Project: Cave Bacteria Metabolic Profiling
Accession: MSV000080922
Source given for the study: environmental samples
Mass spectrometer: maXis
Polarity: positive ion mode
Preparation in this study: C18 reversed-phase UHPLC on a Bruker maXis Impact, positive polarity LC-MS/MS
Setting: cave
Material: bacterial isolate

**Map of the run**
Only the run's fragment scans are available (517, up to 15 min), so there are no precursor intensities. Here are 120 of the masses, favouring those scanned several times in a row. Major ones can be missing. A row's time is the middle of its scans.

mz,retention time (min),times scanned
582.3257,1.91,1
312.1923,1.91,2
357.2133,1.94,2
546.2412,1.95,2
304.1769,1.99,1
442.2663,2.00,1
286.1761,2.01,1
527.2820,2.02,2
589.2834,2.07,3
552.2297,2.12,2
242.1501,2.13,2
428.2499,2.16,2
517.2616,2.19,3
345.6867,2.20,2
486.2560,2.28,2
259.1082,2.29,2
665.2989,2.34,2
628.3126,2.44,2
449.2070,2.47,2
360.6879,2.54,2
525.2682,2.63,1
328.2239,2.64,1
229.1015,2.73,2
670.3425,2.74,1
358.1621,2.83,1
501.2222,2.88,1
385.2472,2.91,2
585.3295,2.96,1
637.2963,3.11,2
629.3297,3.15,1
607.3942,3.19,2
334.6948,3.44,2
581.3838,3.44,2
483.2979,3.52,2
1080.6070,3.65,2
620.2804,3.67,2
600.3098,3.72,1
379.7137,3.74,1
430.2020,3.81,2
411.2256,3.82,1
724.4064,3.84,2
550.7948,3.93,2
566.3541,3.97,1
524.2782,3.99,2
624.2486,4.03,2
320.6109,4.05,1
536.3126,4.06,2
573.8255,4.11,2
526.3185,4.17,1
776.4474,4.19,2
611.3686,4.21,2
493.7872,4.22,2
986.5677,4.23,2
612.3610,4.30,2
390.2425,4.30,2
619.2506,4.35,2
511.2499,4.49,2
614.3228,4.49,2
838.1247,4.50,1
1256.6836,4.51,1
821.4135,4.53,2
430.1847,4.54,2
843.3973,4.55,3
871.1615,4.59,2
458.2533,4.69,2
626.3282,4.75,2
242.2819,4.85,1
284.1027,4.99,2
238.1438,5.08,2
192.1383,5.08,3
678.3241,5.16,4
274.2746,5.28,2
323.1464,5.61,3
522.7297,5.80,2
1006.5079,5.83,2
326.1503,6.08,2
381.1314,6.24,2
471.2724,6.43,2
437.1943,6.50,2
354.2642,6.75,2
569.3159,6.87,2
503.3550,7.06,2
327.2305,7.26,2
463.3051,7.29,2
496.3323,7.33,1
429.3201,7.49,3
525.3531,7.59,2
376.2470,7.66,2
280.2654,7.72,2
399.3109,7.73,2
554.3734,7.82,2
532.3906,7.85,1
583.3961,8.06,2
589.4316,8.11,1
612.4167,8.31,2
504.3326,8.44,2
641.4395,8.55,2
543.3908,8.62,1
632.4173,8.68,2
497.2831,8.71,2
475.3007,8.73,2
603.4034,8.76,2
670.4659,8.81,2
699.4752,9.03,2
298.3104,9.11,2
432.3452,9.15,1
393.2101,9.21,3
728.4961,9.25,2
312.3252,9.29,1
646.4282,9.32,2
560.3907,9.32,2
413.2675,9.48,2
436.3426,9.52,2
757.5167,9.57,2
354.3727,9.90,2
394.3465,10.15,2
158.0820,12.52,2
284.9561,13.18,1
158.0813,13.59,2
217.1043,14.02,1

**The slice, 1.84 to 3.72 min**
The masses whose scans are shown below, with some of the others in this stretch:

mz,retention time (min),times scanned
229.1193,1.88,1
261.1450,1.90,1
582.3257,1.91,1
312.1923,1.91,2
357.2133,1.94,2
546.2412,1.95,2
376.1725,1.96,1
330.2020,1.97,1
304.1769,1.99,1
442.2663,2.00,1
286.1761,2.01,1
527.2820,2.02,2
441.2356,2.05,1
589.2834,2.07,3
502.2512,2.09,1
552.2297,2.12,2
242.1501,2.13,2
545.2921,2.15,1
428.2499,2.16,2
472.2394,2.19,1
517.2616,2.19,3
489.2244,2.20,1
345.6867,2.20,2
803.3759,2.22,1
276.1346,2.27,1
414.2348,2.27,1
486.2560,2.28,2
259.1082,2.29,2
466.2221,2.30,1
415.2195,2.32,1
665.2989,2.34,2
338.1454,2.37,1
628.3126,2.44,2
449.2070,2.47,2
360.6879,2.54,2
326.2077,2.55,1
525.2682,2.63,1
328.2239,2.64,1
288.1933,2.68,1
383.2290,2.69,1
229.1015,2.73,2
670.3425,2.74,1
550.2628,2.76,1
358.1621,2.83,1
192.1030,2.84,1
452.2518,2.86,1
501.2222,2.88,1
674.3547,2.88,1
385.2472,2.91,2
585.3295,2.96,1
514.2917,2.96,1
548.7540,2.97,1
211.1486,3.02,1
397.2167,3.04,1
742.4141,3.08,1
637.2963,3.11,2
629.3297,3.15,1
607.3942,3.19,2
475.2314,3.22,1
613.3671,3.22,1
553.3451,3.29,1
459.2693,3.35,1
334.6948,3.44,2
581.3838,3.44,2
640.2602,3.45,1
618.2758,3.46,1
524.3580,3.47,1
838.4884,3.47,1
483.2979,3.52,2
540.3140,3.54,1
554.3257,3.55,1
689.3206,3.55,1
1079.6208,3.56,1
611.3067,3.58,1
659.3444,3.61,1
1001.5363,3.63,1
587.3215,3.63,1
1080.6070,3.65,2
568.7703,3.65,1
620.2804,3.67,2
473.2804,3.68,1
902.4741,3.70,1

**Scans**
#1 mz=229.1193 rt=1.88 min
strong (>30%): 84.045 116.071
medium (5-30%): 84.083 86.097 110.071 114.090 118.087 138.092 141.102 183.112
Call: Ion C10H17N2O4+, likely [M+H]+ of C10H16N2O4; structure open. Likely class: Carboxylic acids and derivatives.
Assigned peaks:
84.045 C4H6NO+
86.097 C5H12N+
114.090 C6H12NO+
116.071 C5H10NO2+
118.087 C5H12NO2+
138.092 C8H12NO+ (C2H5NO3 lost)
141.102 C7H13N2O+ (C3H4O3 lost)
183.112 C9H15N2O2+ (CH2O2 lost)

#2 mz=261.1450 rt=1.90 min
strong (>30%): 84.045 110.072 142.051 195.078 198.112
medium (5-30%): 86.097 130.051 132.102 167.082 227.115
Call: Best ion formula, uncertain: C11H21N2O5+. Likely class: Carboxylic acids and derivatives.
Assigned peaks:
84.045 C4H6NO+
86.097 C5H12N+
130.051 C5H8NO3+
132.102 C6H14NO2+
142.051 C6H8NO3+
167.082 C8H11N2O2+
195.078 C9H11N2O3+
198.112 C10H16NO3+ (CH5NO2 lost)
Candidates for C11H20N2O5 [M+H]+, with the chance of each:
0.29 gamma-Glu-Ile, CCC(C)C(NC(=O)CCC(N)C(=O)O)C(=O)O
0.06 gamma-Glutamylleucine, CC(C)CC(NC(=O)CCC(N)C(=O)O)C(=O)O
0.05 2-[[(4S)-4-amino-4-carboxybutanoyl]amino]hexanoic acid, CCCCC(NC(=O)CCC(N)C(=O)O)C(=O)O
0.04 Glu-Leu, CC(C)CC(NC(=O)C(N)CCC(=O)O)C(=O)O
0.56 not listed

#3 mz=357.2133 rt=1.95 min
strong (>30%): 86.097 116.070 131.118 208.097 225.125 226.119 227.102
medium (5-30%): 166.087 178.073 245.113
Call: Tentatively Ile-Gln-Pro, CCC(C)C(N)C(=O)NC(CCC(N)=O)C(=O)N1CCCC1C(=O)O or a related isomer (C16H28N4O5, [M+H]+).
Assigned peaks:
86.097 C5H12N+
116.070 C5H10NO2+
131.118 C6H15N2O+
166.087 C9H12NO2+
178.073 C6H12NO5+
208.097 C11H14NO3+
225.125 C11H17N2O3+
226.119 C10H16N3O3+
227.102 C10H15N2O4+
245.113 C10H17N2O5+

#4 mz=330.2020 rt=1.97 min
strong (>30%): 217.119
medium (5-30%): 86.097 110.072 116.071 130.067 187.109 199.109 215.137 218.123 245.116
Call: Ion C15H28N3O5+, likely [M+H]+ of C15H27N3O5; structure open. A better scan would help confirm this.
Assigned peaks:
86.097 C5H12N+
110.072 C5H8N3+
116.071 C5H10NO2+
130.067 C9H8N+
187.109 C8H15N2O3+
199.109 C9H15N2O3+
215.137 C10H19N2O3+
217.119 C9H17N2O4+
Candidates for C15H27N3O5 [M+H]+, with the chance of each:
0.29 Ile-Pro-Thr, CCC(C)C(N)C(=O)N1CCCC1C(=O)NC(C(=O)O)C(C)O
0.12 Leu-Pro-Thr, CC(C)CC(N)C(=O)N1CCCC1C(=O)NC(C(=O)O)C(C)O
0.59 not listed

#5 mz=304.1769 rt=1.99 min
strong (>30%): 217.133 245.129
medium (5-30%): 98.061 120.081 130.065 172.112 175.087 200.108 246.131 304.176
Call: [M+H]+ of C15H21N5O2; probably N=C(N)NCCCC1NC(=O)C(Cc2ccccc2)NC1=O or a near isomer.
Assigned peaks:
98.061 C5H8NO+
120.081 C8H10N+
130.065 C9H8N+
172.112 C12H14N+
175.087 C10H11N2O+
200.108 C13H14NO+
217.133 C13H17N2O+ (C2H5N3O lost)
245.129 C14H17N2O2+ (CH5N3 lost)
304.176 C15H22N5O2+ precursor

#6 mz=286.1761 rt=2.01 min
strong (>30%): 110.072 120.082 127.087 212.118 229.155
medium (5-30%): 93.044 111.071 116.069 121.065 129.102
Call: Ion C13H24N3O4+, likely [M+H]+ of C13H23N3O4; structure open. A better scan would help confirm this.
Assigned peaks:
93.044 C5H5N2+
110.072 C5H8N3+
116.069 C5H10NO2+
120.082 C8H10N+
121.065 C8H9O+
127.087 C6H11N2O+
129.102 C6H13N2O+
229.155 C11H21N2O3+ (C2H3NO lost)
Candidates for C13H23N3O4 [M+H]+, with the chance of each:
0.21 CC(C)CC(N)C(=O)NCC(=O)N1CCCC1C(=O)O
0.16 Ile-Gly-Pro, CCC(C)C(N)C(=O)NCC(=O)N1CCCC1C(=O)O
0.63 not listed

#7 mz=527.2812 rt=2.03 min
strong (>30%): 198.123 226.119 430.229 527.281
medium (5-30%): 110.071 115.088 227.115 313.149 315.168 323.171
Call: Small ions: 115.088 C5H11N2O+. Ranked ion formulas (unconfirmed): C23H39N6O8+, score 0.32. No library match.

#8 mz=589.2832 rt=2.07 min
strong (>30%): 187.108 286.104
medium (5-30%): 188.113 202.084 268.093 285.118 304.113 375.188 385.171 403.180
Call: Ion C24H41N6O11+, likely [M+H]+ of C24H40N6O11; structure open.
Assigned peaks:
187.108 C8H15N2O3+
268.093 C11H14N3O5+
286.104 C11H16N3O6+
Candidates for C24H40N6O11 [M+H]+, with the chance of each:
0.11 CC(NC(=O)C1CCCN1C(=O)C(NC(=O)C(NC(=O)C(CC(=O)O)NC(=O)C(N)CO)C(C)O)C(C)C)C(=O)O (in silico)
0.89 not listed

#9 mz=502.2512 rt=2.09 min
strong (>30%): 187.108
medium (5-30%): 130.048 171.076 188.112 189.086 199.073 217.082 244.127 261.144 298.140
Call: Ion C21H36N5O9+, likely [M+H]+ of C21H35N5O9; structure open. A better scan would help confirm this.
Assigned peaks:
171.076 C7H11N2O3+
187.108 C8H15N2O3+
189.086 C7H13N2O4+
199.073 C8H11N2O4+
217.082 C8H13N2O5+
261.144 C11H21N2O5+
298.140 C13H20N3O5+

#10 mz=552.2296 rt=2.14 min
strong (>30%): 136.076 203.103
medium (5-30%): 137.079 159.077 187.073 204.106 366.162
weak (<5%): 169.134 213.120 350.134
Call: Tentatively CC(NC(=O)C(N)CC(=O)O)C(=O)NC(Cc1ccc(O)cc1)C(=O)N1CCCC1C(=O)NC(CO)C(=O)O or a related isomer (C24H33N5O10, [M+H]+).
Assigned peaks:
136.076 C8H10NO+
159.077 C6H11N2O3+
169.134 C9H17N2O+
187.073 C7H11N2O4+
203.103 C8H15N2O4+
213.120 C5H17N4O5+

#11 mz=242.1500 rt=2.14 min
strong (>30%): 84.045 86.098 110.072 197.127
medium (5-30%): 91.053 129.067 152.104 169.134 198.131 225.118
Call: Ion C11H20N3O3+, likely [M+H]+ of C11H19N3O3; structure open. A better scan would help confirm this.
Assigned peaks:
84.045 C4H6NO+
86.098 C5H12N+
91.053 C7H7+
110.072 C5H8N3+
129.067 C5H9N2O2+
152.104 C4H14N3O3+ (C7H6 lost)
169.134 C9H17N2O+ (C2H3NO2 lost)
197.127 C10H17N2O2+ (CH3NO lost)
Candidates for C11H19N3O3 [M+H]+, with the chance of each:
0.46 CC(C)CC1NC(=O)C(CCC(N)=O)NC1=O
0.04 3-(5-butan-2-yl-3,6-dioxopiperazin-2-yl)propanamide, CCC(C)C1NC(=O)C(CCC(N)=O)NC1=O (in silico)
0.50 not listed

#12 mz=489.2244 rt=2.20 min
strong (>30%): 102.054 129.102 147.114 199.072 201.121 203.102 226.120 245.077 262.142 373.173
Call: Small ions: 102.054 C4H8NO2+. Formula: undetermined. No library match.

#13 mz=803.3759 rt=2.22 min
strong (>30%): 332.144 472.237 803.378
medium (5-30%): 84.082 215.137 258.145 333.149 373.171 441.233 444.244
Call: Best ion formula, uncertain: C33H55N8O15+.
Assigned peaks:
84.082 C5H10N+
Candidates for C33H54N8O15 [M+H]+, with the chance of each:
0.12 CC(C)C(NC(=O)C(CC(=O)O)NC(=O)C(CCC(=O)O)NC(=O)C(N)CCCCN)C(=O)N1CCCC1C(=O)NC(CO)C(=O)NC(CCC(=O)O)C(=O)O (in silico)
0.88 not listed

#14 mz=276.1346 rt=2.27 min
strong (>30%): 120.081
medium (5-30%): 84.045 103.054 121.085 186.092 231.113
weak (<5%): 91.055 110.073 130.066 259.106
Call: Tentatively Cyclo(S-Phe-S-Gln), NC(=O)CCC1NC(=O)C(Cc2ccccc2)NC1=O or a related isomer (C14H17N3O3, [M+H]+).
Assigned peaks:
84.045 C4H6NO+
91.055 C7H7+
103.054 C8H7+
120.081 C8H10N+
186.092 C12H12NO+ (C2H6N2O2 lost)
231.113 C13H15N2O2+ (CH3NO lost)
259.106 C14H15N2O3+ (NH3 lost)

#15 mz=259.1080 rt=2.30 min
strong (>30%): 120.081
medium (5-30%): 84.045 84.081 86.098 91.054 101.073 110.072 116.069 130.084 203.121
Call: Appears at about the same time as scan 14, and the two masses fit one molecule, C14H17N3O3, as [M+H]+ there and [M+H-NH3]+ here. Without that clue: Ranked ion formulas (unconfirmed): C14H15N2O3+, score 0.69. The first would be C14H14N2O3 as [M+H]+. Under C14H15N2O3+: assigned product ions: 120.081 C8H10N+, 116.069 C5H10NO2+, 101.073 C4H9N2O+, 91.054 C7H7+, 84.081 C5H10N+, 84.045 C4H6NO+. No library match.

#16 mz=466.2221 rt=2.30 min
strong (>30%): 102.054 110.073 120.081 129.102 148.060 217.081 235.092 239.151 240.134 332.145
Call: Small ions: 102.054 C4H8NO2+. Formula: undetermined. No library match.

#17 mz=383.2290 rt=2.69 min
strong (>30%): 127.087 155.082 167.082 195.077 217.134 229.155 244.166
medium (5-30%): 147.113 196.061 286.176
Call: Ion C18H31N4O5+, likely [M+H]+ of C18H30N4O5; structure open.
Assigned peaks:
127.087 C6H11N2O+
147.113 C6H15N2O2+
155.082 C7H11N2O2+
167.082 C8H11N2O2+
195.077 C9H11N2O3+
196.061 C9H10NO4+
217.134 C13H17N2O+
229.155 C11H21N2O3+
244.166 C11H22N3O3+
286.176 C13H24N3O4+ (C5H7NO lost)

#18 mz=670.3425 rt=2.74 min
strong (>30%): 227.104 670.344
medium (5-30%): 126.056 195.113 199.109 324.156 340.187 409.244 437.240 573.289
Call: Ion C29H48N7O11+, likely [M+H]+ of C29H47N7O11; structure open. Likely class: Polypeptides.
Assigned peaks:
126.056 C6H8NO2+
195.113 C10H15N2O2+
199.109 C9H15N2O3+
573.289 C24H41N6O10+ (C5H7NO lost)
670.344 C29H48N7O11+ precursor

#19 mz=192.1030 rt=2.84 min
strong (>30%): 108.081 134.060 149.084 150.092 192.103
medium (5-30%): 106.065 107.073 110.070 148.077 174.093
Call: Composition C11H14NO2+; not identified further.
Assigned peaks:
106.065 C7H8N+ (C4H6O2 lost)
108.081 C7H10N+ (C4H4O2 lost)
134.060 C8H8NO+ (C3H6O lost)
148.077 C9H10NO+ (C2H4O lost)
150.092 C9H12NO+ (C2H2O lost)
174.093 C11H12NO+ (H2O lost)
192.103 C11H14NO2+ precursor

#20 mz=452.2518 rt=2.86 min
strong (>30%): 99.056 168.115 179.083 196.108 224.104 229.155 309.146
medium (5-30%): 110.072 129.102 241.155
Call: Ion C21H34N5O6+, likely [M+H]+ of C21H33N5O6; structure open.
Assigned peaks:
99.056 C4H7N2O+
110.072 C5H8N3+
129.102 C6H13N2O+
179.083 C9H11N2O2+
196.108 C9H14N3O2+
224.104 C10H14N3O3+
229.155 C11H21N2O3+
241.155 C12H21N2O3+

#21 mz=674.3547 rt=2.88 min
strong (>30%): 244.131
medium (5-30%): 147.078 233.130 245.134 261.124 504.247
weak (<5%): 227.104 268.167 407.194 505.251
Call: Tentatively CC(N)C(=O)NC(C(=O)N1CCCC1C(=O)NC(Cc1ccc(O)cc1)C(=O)N1CCCC1C(=O)NC(CCC(N)=O)C(=O)O)C(C)C or a related isomer (C32H47N7O9, [M+H]+).
Assigned peaks:
147.078 C5H11N2O3+
268.167 C13H22N3O3+

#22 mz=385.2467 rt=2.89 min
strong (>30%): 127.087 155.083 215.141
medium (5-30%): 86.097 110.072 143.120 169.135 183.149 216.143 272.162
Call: Ion C18H33N4O5+, likely [M+H]+ of C18H32N4O5; structure open. Likely class: Polypeptides.
Assigned peaks:
86.097 C5H12N+
110.072 C5H8N3+
127.087 C6H11N2O+
155.083 C7H11N2O2+
169.135 C9H17N2O+
183.149 C10H19N2O+
215.141 C10H19N2O3+
Candidates for C18H32N4O5 [M+H]+, with the chance of each:
0.09 CC(C)CC(N)C(=O)NCC(=O)N1CCCC1C(=O)NC(C(=O)O)C(C)C (in silico)
0.07 CCC(C)C(N)C(=O)NCC(=O)N1CCCC1C(=O)NC(C(=O)O)C(C)C (in silico)
0.84 not listed

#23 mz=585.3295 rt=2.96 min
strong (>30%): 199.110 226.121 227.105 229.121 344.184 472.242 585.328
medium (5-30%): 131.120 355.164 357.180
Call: Ion C26H45N6O9+, likely [M+H]+ of C26H44N6O9; structure open.
Assigned peaks:
131.120 C6H15N2O+
355.164 C15H23N4O6+
357.180 C15H25N4O6+
585.328 C26H45N6O9+ precursor

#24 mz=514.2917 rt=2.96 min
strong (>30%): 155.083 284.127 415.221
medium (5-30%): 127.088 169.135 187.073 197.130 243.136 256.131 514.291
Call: Ion C23H40N5O8+, likely [M+H]+ of C23H39N5O8; structure open.
Assigned peaks:
127.088 C6H11N2O+
155.083 C7H11N2O2+
169.135 C9H17N2O+
197.130 C10H17N2O2+
284.127 C12H18N3O5+
415.221 C18H31N4O7+ (C5H9NO lost)
514.291 C23H40N5O8+ precursor

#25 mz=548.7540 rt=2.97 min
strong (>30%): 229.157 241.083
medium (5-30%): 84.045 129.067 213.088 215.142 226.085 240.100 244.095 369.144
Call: Small ions: 84.045 C4H6NO+. Formula: undetermined. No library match.

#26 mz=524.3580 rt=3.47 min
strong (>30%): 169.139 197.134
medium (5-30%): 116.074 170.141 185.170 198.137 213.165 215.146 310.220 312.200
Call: Best formula C28H44F3N5O as [M+H]+; not identified further.
Assigned peaks:
169.139 C11H18F+
185.170 C12H22F+

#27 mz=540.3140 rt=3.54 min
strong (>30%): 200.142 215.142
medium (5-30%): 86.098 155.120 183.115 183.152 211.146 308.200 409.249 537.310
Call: Small ions: 155.120 C8H15N2O+, 86.098 C5H12N+. Formula: undetermined. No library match.

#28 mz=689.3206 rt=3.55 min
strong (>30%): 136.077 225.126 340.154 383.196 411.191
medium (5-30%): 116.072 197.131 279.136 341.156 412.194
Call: Ion C32H45N6O11+, likely [M+H]+ of C32H44N6O11; structure open. Likely class: Polypeptides. A better scan would help confirm this.
Assigned peaks:
116.072 C5H10NO2+
136.077 C8H10NO+

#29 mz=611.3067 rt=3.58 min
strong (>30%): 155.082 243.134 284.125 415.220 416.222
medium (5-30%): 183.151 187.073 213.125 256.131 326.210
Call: Formula: undetermined. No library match.

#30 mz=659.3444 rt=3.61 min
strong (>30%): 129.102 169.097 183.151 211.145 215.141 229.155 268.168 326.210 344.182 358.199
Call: Ion C32H47N6O9+, likely [M+H]+ of C32H46N6O9; structure open. A better scan would help confirm this.
Assigned peaks:
129.102 C6H13N2O+
169.097 C8H13N2O2+
183.151 C10H19N2O+
211.145 C11H19N2O2+
229.155 C11H21N2O3+
Candidates for C32H46N6O9 [M+H]+, with the chance of each:
0.18 CC(N)C(=O)N1CCCC1C(=O)NC(Cc1ccccc1)C(=O)N1CCCC1C(=O)NC(CCC(=O)O)C(=O)NC(C(=O)O)C(C)C (in silico)
0.82 not listed

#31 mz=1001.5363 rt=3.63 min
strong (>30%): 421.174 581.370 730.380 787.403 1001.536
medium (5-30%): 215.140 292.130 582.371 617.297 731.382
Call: Ion C47H73N10O14+, likely [M+H]+ of C47H72N10O14; structure open.
Assigned peaks:
215.140 C10H19N2O3+
1001.536 C47H73N10O14+ precursor
Candidates for C47H72N10O14 [M+H]+, with the chance of each:
0.43 CC(C)CC(NC(=O)C(NC(=O)C1CCCN1C(=O)C(CCC(=O)O)NC(=O)C(CCC(N)=O)NC(=O)C(N)Cc1ccc(O)cc1)C(C)C)C(=O)NCC(=O)N1CCCC1C(=O)NC(C(=O)O)C(C)C
0.57 not listed

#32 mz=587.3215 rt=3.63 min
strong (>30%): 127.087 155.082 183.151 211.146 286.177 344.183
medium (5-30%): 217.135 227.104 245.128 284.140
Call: Ion C29H43N6O7+, likely [M+H]+ of C29H42N6O7; structure open. Likely class: Polypeptides.
Assigned peaks:
127.087 C6H11N2O+
155.082 C7H11N2O2+
183.151 C10H19N2O+
217.135 C13H17N2O+
245.128 C14H17N2O2+
284.140 C16H18N3O2+
286.177 C13H24N3O4+
Candidates for C29H42N6O7 [M+H]+, with the chance of each:
0.13 CC(C)CC(NC(=O)C1CCCN1C(=O)C(Cc1ccccc1)NC(=O)C1CCCN1C(=O)CN)C(=O)NCC(=O)O (in silico)
0.06 CCC(C)C(NC(=O)C1CCCN1C(=O)C(Cc1ccccc1)NC(=O)C1CCCN1C(=O)CN)C(=O)NCC(=O)O (in silico)
0.81 not listed

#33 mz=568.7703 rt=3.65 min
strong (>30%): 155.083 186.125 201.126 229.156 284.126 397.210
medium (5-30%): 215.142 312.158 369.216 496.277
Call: Formula: undetermined. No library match.

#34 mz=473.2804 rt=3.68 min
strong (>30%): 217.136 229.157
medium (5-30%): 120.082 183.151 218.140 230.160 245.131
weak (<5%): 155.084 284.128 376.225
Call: Ion C25H37N4O5+, likely [M+H]+ of C25H36N4O5; structure open.
Assigned peaks:
120.082 C8H10N+
183.151 C10H19N2O+
217.136 C13H17N2O+
376.225 C20H30N3O4+ (C5H7NO lost)
Candidates for C25H36N4O5 [M+H]+, with the chance of each:
0.19 CCC(C)C(NC(=O)C1CCCN1C(=O)C(Cc1ccccc1)NC(=O)C1CCCN1)C(=O)O (in silico)
0.03 CC(C)CC(NC(=O)C1CCCN1C(=O)C(Cc1ccccc1)NC(=O)C1CCCN1)C(=O)O (in silico)
0.78 not listed

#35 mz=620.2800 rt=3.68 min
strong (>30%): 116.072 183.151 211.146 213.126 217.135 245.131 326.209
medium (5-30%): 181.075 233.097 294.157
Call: Ion C29H42N5O8S+, likely [M+H]+ of C29H41N5O8S; structure open. A better scan would help confirm this.
Assigned peaks:
116.072 C5H10NO2+
183.151 C10H19N2O+
211.146 C11H19N2O2+
Candidates for C29H41N5O8S [M+H]+, with the chance of each:
0.19 CSCCC(NC(=O)C(N)CCC(=O)O)C(=O)N1CCCC1C(=O)NC(Cc1ccccc1)C(=O)N1CCCC1C(=O)O (in silico)
0.81 not listed

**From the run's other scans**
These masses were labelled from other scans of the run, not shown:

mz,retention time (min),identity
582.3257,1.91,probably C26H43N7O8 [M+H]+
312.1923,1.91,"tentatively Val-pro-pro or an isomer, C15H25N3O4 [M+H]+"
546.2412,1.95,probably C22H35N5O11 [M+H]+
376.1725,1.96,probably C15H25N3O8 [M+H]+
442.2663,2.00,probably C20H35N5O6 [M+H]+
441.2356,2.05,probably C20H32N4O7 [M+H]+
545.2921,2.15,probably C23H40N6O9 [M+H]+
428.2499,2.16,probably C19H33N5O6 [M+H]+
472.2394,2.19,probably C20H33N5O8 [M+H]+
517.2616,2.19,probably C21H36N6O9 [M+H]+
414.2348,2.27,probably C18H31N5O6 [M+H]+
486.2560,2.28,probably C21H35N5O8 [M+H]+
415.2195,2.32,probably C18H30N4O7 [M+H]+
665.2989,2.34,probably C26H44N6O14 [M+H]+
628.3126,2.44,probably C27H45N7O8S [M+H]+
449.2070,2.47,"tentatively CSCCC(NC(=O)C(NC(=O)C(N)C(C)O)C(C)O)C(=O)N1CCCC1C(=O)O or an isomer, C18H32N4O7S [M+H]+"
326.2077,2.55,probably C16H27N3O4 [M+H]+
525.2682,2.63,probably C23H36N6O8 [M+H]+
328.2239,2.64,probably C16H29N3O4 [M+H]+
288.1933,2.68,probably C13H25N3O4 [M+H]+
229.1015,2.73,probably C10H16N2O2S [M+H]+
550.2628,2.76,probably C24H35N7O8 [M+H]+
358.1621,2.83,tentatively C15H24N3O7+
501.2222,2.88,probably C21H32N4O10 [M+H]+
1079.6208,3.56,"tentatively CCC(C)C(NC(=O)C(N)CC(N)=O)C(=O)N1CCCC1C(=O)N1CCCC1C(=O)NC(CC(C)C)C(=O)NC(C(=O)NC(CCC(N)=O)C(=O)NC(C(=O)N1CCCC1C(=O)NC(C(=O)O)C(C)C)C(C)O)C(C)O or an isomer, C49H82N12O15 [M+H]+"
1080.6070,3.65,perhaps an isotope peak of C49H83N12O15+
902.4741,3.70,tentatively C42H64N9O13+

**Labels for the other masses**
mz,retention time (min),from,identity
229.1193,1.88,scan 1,probably C10H16N2O4 [M+H]+
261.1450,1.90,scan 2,tentatively C11H21N2O5+
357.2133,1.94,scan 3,"tentatively Ile-Gln-Pro or an isomer, C16H28N4O5 [M+H]+"
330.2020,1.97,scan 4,probably C15H27N3O5 [M+H]+
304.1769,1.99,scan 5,"likely N=C(N)NCCCC1NC(=O)C(Cc2ccccc2)NC1=O or an isomer, C15H21N5O2 [M+H]+"
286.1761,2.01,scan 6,probably C13H23N3O4 [M+H]+
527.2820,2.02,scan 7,unknown
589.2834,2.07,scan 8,probably C24H40N6O11 [M+H]+
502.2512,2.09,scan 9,probably C21H35N5O9 [M+H]+
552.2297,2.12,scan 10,"tentatively CC(NC(=O)C(N)CC(=O)O)C(=O)NC(Cc1ccc(O)cc1)C(=O)N1CCCC1C(=O)NC(CO)C(=O)O or an isomer, C24H33N5O10 [M+H]+"
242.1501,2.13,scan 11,probably C11H19N3O3 [M+H]+
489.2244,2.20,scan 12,unknown
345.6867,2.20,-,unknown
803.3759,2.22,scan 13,tentatively C33H55N8O15+
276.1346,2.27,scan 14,"tentatively Cyclo(S-Phe-S-Gln) or an isomer, C14H17N3O3 [M+H]+"
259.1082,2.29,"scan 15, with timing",probably [M+H-NH3]+ of the molecule that gives 276.1346 (tentatively Cyclo(S-Phe-S-Gln) or an isomer)
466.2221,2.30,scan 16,unknown
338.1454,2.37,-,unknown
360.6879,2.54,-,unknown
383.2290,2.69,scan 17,probably C18H30N4O5 [M+H]+
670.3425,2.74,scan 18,probably C29H47N7O11 [M+H]+
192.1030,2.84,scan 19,C11H14NO2+
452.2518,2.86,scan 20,probably C21H33N5O6 [M+H]+
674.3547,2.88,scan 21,"tentatively CC(N)C(=O)NC(C(=O)N1CCCC1C(=O)NC(Cc1ccc(O)cc1)C(=O)N1CCCC1C(=O)NC(CCC(N)=O)C(=O)O)C(C)C or an isomer, C32H47N7O9 [M+H]+"
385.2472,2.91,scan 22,probably C18H32N4O5 [M+H]+
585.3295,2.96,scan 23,probably C26H44N6O9 [M+H]+
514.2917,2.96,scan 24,probably C23H39N5O8 [M+H]+
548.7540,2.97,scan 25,unknown
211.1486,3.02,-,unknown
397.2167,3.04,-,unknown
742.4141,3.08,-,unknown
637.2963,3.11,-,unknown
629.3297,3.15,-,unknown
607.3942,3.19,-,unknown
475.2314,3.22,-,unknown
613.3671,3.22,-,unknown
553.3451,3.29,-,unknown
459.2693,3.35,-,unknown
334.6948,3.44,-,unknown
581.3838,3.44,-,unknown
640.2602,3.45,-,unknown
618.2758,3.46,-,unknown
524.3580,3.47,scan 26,probably C28H44F3N5O [M+H]+
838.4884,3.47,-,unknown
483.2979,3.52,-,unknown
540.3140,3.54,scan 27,unknown
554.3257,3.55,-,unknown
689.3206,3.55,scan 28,probably C32H44N6O11 [M+H]+
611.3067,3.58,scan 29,unknown
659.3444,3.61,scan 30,probably C32H46N6O9 [M+H]+
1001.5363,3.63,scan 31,probably C47H72N10O14 [M+H]+
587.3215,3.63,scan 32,probably C29H42N6O7 [M+H]+
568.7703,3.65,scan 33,unknown
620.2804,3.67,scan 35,probably C29H41N5O8S [M+H]+
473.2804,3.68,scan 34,probably C25H36N4O5 [M+H]+

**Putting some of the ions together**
- At 2.27 min, 2 masses probably come from one molecule, tentatively Cyclo(S-Phe-S-Gln) or an isomer (C14H17N3O3): 276.1346 [M+H]+ and 259.1082 [M+H-NH3]+.